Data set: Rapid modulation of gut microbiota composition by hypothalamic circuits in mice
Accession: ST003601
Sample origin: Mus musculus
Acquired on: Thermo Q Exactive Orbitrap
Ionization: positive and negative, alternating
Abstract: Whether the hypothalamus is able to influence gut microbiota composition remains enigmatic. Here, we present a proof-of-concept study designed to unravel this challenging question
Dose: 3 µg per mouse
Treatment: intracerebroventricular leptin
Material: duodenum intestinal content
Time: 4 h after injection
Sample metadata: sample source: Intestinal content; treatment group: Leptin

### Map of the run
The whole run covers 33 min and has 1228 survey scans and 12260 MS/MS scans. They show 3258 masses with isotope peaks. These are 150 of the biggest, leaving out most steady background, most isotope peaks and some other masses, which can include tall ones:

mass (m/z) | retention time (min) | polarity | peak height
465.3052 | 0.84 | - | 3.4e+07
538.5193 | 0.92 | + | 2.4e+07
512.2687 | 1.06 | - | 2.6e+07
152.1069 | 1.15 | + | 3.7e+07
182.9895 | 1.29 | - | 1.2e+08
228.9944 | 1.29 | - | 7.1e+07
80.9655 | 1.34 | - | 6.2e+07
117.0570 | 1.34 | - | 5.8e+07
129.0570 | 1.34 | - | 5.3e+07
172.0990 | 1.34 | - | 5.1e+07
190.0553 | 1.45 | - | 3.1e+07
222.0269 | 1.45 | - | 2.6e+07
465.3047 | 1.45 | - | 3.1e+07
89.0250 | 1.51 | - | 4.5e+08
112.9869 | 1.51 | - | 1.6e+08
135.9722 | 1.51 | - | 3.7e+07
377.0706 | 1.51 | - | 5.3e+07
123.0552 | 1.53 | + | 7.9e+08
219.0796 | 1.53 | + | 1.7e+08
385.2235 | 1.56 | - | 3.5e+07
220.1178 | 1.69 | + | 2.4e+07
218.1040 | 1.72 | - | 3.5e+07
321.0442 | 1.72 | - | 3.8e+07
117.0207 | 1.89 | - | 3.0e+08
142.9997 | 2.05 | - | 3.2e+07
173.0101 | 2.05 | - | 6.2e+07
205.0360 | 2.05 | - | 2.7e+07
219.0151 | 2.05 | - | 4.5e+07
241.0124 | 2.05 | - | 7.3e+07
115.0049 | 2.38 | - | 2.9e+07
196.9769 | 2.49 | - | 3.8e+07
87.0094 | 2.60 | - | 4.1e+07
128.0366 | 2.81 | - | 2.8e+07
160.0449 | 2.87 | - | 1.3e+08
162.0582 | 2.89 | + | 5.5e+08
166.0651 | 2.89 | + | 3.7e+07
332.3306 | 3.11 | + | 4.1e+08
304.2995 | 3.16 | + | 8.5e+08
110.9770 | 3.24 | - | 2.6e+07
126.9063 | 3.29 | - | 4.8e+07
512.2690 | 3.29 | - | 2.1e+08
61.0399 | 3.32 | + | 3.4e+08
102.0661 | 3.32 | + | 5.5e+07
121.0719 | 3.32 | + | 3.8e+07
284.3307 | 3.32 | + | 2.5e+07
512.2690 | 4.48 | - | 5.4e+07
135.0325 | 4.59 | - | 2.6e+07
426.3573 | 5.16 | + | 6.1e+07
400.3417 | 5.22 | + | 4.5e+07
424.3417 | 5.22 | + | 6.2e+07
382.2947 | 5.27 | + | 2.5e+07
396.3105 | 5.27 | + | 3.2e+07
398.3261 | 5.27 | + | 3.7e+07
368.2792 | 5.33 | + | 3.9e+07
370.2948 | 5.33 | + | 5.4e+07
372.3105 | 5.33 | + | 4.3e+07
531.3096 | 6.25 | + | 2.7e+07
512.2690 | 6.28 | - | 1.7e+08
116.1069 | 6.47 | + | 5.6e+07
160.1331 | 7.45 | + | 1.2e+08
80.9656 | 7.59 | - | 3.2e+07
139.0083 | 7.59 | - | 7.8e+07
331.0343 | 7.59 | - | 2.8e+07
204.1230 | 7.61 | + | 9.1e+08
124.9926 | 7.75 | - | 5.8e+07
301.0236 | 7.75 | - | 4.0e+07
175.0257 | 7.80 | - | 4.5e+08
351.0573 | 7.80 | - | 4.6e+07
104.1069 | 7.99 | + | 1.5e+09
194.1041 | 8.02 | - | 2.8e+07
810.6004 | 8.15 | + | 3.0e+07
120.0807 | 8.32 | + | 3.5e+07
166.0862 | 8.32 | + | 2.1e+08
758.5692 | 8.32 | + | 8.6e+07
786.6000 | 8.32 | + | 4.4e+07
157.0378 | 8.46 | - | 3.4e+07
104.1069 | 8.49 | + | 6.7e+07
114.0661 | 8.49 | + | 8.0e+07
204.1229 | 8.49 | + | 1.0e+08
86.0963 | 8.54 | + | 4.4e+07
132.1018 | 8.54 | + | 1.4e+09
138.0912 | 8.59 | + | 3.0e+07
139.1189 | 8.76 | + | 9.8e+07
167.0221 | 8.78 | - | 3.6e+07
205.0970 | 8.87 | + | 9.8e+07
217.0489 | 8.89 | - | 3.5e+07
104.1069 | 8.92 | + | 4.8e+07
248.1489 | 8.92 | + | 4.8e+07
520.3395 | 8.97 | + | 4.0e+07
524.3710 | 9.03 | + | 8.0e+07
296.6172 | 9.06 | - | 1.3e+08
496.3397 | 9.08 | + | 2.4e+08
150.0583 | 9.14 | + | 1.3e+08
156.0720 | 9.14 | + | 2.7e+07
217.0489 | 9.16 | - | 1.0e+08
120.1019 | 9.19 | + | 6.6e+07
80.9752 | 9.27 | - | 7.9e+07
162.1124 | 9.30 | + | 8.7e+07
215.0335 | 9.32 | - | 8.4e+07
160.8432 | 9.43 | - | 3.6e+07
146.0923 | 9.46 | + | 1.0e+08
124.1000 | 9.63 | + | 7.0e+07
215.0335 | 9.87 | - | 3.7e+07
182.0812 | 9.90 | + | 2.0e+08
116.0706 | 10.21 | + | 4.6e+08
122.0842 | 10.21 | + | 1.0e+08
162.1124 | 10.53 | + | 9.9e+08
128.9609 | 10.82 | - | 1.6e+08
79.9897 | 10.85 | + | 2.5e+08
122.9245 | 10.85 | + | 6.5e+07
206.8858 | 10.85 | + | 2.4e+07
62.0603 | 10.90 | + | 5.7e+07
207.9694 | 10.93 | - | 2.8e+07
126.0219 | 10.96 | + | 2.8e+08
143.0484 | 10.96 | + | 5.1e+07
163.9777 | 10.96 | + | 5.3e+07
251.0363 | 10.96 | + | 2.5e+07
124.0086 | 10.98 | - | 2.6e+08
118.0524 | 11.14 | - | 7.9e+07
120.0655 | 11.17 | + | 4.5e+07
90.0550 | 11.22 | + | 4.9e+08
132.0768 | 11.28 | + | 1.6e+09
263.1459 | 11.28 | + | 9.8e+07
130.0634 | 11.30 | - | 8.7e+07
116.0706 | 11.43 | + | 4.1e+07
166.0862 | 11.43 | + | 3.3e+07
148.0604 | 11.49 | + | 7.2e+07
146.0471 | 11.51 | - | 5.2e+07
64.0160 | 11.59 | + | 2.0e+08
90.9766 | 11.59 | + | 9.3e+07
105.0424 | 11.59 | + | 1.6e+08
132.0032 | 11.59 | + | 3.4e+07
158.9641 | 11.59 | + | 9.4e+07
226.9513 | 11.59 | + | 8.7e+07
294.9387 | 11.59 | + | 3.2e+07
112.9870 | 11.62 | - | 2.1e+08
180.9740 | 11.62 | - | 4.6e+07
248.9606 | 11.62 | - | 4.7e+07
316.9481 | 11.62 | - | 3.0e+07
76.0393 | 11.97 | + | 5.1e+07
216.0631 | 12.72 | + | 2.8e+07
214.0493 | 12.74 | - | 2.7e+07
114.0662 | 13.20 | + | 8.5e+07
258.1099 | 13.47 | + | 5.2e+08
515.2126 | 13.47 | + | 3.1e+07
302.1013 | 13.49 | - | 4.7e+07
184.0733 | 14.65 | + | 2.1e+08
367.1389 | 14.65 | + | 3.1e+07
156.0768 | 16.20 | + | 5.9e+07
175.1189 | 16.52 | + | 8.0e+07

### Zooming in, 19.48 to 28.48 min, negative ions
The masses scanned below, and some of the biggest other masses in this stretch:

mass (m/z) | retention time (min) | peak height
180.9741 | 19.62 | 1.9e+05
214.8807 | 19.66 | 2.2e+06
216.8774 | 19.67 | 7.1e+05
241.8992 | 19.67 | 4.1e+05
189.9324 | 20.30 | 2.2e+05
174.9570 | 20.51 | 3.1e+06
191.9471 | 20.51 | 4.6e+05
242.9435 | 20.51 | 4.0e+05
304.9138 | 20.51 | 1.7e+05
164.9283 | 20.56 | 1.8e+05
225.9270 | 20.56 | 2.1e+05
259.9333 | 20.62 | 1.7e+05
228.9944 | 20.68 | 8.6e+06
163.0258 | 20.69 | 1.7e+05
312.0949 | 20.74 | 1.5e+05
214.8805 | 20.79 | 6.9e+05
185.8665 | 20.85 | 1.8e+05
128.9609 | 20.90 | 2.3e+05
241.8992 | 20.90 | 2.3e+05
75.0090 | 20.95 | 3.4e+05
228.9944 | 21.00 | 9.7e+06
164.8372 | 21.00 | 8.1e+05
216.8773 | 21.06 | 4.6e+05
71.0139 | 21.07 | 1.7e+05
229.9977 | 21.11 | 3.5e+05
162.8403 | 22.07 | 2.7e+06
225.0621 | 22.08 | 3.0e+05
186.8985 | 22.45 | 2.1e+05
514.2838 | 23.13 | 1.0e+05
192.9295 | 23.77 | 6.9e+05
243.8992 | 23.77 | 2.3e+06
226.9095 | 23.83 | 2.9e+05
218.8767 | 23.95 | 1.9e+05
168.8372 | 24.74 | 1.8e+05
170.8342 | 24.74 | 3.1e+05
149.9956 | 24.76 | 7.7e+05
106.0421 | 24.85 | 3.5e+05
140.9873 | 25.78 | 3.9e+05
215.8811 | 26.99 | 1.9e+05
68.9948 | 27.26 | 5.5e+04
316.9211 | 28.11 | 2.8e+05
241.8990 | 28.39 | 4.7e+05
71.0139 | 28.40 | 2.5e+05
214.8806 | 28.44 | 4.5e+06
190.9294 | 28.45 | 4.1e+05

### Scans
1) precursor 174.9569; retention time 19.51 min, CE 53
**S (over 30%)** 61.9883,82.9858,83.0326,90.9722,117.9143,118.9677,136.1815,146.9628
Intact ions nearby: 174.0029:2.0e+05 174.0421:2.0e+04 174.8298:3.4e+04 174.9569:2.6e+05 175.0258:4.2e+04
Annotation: Reads as inorganic or metal-containing ion. Estimated probability 0.80.

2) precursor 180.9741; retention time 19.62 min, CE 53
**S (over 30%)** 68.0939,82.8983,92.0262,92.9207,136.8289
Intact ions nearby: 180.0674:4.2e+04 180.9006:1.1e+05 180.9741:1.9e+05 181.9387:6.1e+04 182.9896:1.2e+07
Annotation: Reads as inorganic or metal-containing ion. Estimated probability 0.65.

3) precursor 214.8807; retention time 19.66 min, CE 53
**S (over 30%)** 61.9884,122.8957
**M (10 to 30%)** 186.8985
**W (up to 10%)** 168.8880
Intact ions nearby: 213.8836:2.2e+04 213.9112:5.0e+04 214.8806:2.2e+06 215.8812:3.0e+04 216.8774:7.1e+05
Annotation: Reads as inorganic or metal-containing ion. Estimated probability 0.80.

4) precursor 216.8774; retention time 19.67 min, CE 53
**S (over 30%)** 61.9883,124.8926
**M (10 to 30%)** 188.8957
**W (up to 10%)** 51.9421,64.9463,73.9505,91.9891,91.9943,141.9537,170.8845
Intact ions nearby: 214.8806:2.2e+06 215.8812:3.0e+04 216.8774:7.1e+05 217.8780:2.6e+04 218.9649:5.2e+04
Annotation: Reads as inorganic or metal-containing ion. Estimated probability 0.80.

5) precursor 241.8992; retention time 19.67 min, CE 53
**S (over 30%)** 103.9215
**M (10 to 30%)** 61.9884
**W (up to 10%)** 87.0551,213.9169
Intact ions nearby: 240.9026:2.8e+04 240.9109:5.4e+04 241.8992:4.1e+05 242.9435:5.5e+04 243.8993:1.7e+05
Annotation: Reads as inorganic or metal-containing ion. Estimated probability 0.80.

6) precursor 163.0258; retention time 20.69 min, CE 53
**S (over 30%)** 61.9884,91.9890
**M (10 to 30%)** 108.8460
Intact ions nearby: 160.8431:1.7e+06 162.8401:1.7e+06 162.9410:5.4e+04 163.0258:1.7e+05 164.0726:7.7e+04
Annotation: Ion formula probably C6H3N4O2-. This scan alone may not settle the call. The spectrum may be mixed.

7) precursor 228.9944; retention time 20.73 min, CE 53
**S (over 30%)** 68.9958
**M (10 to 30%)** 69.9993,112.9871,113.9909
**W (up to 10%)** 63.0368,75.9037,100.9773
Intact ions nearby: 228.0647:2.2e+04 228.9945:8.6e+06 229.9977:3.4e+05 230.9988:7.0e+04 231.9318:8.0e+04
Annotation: Ion formula probably C4H3F6O4-. This scan alone may not settle the call. Estimated probability 0.82.
Annotated peaks: 68.9958: CF3-

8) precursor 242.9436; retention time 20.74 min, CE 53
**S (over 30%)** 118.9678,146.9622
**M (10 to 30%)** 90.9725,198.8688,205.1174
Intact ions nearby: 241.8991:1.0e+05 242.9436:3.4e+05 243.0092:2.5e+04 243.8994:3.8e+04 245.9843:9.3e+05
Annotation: Reads as inorganic or metal-containing ion. Estimated probability 0.65.

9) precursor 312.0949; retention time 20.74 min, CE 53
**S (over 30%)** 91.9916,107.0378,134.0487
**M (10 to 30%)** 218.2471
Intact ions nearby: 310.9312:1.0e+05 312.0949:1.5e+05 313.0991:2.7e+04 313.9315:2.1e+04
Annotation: [M+HCOO]- of C10H13N5O4; best candidate, uncertain: Adenosine, Nc1ncnc2c1ncn2C1OC(CO)C(O)C1O. Estimated probability 0.68.
Annotated peaks: 107.0378: C6H5NO-•; 134.0487: C7H6N2O-•
Possible structures for C10H13N5O4 [M+HCOO]- (probability): Adenosine, Nc1ncnc2c1ncn2C1OC(CO)C(O)C1O, p=0.68; not listed, p=0.32

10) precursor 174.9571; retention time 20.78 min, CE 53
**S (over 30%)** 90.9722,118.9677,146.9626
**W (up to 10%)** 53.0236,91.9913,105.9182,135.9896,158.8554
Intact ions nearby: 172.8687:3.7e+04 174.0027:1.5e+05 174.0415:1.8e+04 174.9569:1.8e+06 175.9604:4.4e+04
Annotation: Probably not a sample metabolite as such: calcium adduct ion, CaC3H3O6-. Estimated probability 0.89.

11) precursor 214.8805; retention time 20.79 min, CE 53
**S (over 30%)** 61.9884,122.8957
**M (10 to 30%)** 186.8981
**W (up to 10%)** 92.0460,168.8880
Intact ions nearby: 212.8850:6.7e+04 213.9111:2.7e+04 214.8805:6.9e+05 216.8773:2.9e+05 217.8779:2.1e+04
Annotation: Reads as inorganic or metal-containing ion. Estimated probability 0.80.

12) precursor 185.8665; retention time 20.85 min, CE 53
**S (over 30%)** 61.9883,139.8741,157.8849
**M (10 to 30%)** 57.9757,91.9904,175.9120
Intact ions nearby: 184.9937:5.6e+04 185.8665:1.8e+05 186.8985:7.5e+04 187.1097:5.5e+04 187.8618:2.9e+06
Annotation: Reads as inorganic or metal-containing ion. This scan alone may not settle the call. Estimated probability 0.78.

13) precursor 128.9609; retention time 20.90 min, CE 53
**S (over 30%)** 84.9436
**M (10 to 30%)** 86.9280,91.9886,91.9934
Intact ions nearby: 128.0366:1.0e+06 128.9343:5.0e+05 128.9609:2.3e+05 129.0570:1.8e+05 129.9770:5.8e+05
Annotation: Reads as inorganic or metal-containing ion. This scan alone may not settle the call. Estimated probability 0.78. The spectrum may be mixed.

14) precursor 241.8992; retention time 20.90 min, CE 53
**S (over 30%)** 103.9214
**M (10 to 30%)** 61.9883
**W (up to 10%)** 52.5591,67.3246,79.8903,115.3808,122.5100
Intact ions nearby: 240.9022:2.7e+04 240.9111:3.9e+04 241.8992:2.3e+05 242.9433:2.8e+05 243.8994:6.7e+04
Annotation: Reads as inorganic or metal-containing ion. This scan alone may not settle the call. Estimated probability 0.78.

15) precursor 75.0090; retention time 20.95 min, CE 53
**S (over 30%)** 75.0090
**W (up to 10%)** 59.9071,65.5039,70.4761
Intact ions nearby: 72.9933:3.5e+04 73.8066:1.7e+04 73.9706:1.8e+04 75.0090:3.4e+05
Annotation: The ion is C2H3O3-. This scan alone may not settle the call.

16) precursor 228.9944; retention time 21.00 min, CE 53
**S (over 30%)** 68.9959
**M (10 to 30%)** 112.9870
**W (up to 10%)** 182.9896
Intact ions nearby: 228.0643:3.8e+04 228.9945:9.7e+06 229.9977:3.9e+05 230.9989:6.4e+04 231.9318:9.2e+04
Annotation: Ion formula probably C4H3F6O4-. Estimated probability 0.84.
Annotated peaks: 68.9959: CF3-; 182.9896: C3HF6O2-

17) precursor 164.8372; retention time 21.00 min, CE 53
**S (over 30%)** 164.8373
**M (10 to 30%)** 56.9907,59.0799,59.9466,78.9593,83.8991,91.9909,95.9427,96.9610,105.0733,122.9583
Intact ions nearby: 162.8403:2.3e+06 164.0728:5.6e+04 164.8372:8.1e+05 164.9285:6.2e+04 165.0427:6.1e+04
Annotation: Reads as inorganic or metal-containing ion. Estimated probability 0.65.

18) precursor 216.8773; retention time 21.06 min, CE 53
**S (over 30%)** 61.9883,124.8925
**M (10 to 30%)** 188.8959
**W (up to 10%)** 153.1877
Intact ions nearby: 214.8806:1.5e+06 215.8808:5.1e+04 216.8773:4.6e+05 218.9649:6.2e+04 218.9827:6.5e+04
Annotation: Reads as inorganic or metal-containing ion. Estimated probability 0.80.

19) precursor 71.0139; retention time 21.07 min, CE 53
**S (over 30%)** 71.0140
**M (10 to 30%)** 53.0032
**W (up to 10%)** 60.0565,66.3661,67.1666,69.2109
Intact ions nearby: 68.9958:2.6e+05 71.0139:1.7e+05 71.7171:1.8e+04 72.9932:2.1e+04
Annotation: Ion formula probably C3H3O2-. This scan alone may not settle the call.

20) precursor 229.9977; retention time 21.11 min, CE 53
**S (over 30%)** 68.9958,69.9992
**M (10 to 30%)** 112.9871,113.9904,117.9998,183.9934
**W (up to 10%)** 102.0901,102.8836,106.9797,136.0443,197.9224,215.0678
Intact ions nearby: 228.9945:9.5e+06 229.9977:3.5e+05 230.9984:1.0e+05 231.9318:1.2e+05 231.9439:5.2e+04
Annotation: Ion formula probably C4H3F6O4-. What was isolated is the M+1 isotope of that ion.

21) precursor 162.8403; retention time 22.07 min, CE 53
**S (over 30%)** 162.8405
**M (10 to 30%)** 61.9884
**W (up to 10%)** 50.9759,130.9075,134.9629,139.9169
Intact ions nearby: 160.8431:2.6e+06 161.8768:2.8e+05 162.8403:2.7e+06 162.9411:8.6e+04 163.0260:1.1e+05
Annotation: Reads as inorganic or metal-containing ion. Estimated probability 0.65.

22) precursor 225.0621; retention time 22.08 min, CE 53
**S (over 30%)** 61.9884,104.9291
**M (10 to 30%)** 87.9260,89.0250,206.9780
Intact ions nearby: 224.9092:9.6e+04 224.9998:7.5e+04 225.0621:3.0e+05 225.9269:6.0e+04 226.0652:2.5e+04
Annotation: Ion formula probably C7H13O8-. Another ion of the same compound would help confirm this. Some main peaks are unassigned, so the spectrum may be mixed.

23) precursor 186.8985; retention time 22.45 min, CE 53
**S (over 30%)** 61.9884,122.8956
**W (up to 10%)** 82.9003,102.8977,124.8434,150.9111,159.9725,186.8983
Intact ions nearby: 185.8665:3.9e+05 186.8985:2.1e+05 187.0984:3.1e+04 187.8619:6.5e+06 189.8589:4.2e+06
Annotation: Reads as inorganic or metal-containing ion. Estimated probability 0.65.

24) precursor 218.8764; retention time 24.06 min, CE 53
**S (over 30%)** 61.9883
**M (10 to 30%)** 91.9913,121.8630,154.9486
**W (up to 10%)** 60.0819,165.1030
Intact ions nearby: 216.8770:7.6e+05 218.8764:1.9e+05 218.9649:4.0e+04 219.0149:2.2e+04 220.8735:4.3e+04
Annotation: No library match. Formula: undetermined.

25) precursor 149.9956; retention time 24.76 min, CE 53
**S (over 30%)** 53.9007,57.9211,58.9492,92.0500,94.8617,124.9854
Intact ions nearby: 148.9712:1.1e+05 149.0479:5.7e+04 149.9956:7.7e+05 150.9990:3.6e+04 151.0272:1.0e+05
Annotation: Reads as inorganic or metal-containing ion. Estimated probability 0.65.

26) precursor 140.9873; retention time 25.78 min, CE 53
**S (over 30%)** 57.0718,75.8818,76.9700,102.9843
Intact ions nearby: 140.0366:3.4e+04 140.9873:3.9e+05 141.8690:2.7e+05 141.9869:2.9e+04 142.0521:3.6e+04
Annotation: Reads as inorganic or metal-containing ion. Estimated probability 0.65.

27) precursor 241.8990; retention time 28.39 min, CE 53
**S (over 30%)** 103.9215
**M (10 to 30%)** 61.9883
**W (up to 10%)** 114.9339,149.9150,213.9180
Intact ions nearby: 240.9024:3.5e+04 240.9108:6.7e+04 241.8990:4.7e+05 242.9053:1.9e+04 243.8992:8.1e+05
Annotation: Reads as inorganic or metal-containing ion. Estimated probability 0.80.

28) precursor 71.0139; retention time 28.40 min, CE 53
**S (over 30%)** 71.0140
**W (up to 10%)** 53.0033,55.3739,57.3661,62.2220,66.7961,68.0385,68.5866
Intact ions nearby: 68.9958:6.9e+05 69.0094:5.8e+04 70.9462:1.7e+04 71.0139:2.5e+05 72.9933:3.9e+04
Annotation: The ion is C3H3O2-. This scan alone may not settle the call.

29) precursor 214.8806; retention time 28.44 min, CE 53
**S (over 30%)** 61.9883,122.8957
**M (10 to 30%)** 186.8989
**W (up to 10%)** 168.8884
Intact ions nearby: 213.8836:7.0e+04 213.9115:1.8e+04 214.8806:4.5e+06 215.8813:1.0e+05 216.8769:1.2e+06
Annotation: Reads as inorganic or metal-containing ion. Estimated probability 0.80.

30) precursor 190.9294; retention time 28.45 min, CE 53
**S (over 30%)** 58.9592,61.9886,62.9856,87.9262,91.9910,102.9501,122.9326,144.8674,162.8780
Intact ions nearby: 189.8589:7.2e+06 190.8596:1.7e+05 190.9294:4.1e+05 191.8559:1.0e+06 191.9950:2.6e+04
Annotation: Reads as inorganic or metal-containing ion. Estimated probability 0.80.

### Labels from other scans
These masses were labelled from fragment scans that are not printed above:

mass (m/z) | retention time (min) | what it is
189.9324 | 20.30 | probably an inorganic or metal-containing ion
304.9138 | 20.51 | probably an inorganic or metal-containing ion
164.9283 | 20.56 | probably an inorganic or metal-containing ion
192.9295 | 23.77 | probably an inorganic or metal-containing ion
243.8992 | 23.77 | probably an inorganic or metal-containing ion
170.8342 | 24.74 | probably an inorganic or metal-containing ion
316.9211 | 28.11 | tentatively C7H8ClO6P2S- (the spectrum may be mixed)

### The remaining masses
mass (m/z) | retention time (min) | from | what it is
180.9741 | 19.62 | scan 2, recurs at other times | probably an inorganic or metal-containing ion (perhaps background, or a peak's tail)
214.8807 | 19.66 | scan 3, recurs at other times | probably an inorganic or metal-containing ion (perhaps background, or a peak's tail)
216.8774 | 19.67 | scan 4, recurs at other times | probably an inorganic or metal-containing ion (perhaps background, or a peak's tail)
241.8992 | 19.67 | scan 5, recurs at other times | probably an inorganic or metal-containing ion (perhaps background, or a peak's tail)
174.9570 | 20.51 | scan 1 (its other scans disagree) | probably an inorganic or metal-containing ion
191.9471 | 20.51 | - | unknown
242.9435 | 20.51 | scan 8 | probably an inorganic or metal-containing ion
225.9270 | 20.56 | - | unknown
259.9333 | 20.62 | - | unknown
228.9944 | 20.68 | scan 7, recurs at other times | tentatively C4H3F6O4- (perhaps background, or a peak's tail)
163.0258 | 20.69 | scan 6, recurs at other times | tentatively C6H3N4O2- (the spectrum may be mixed) (perhaps background, or a peak's tail)
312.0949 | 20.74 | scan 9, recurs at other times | tentatively Adenosine, C10H13N5O4 [M+HCOO]- (perhaps background, or a peak's tail)
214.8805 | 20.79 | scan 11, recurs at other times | probably an inorganic or metal-containing ion (perhaps background, or a peak's tail)
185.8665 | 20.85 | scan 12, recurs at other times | probably an inorganic or metal-containing ion (perhaps background, or a peak's tail)
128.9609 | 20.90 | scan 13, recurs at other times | probably an inorganic or metal-containing ion (perhaps background, or a peak's tail)
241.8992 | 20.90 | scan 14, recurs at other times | probably an inorganic or metal-containing ion (perhaps background, or a peak's tail)
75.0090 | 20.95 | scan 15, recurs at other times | probably C2H3O3- (perhaps background, or a peak's tail)
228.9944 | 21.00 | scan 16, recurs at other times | tentatively C4H3F6O4- (perhaps background, or a peak's tail)
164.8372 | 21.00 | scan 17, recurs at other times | probably an inorganic or metal-containing ion (perhaps background, or a peak's tail)
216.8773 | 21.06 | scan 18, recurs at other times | probably an inorganic or metal-containing ion (perhaps background, or a peak's tail)
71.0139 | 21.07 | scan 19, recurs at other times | tentatively C3H3O2- (perhaps background, or a peak's tail)
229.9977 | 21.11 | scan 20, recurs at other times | perhaps an isotope peak of C4H3F6O4- (perhaps background, or a peak's tail)
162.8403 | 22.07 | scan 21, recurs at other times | probably an inorganic or metal-containing ion (perhaps background, or a peak's tail)
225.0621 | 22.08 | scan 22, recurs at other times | tentatively C7H13O8- (the spectrum may be mixed) (perhaps background, or a peak's tail)
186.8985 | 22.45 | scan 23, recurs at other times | probably an inorganic or metal-containing ion (perhaps background, or a peak's tail)
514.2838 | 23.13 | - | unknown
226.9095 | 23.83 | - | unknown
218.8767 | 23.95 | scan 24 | unknown
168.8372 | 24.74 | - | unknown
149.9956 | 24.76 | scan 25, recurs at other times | probably an inorganic or metal-containing ion (perhaps background, or a peak's tail)
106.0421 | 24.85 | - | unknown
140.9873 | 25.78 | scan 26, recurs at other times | probably an inorganic or metal-containing ion (perhaps background, or a peak's tail)
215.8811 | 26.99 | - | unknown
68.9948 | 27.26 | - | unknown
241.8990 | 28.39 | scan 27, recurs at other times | probably an inorganic or metal-containing ion (perhaps background, or a peak's tail)
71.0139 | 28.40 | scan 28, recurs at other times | probably C3H3O2- (perhaps background, or a peak's tail)
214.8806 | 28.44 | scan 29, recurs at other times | probably an inorganic or metal-containing ion (perhaps background, or a peak's tail)
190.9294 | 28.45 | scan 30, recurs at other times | probably an inorganic or metal-containing ion (perhaps background, or a peak's tail)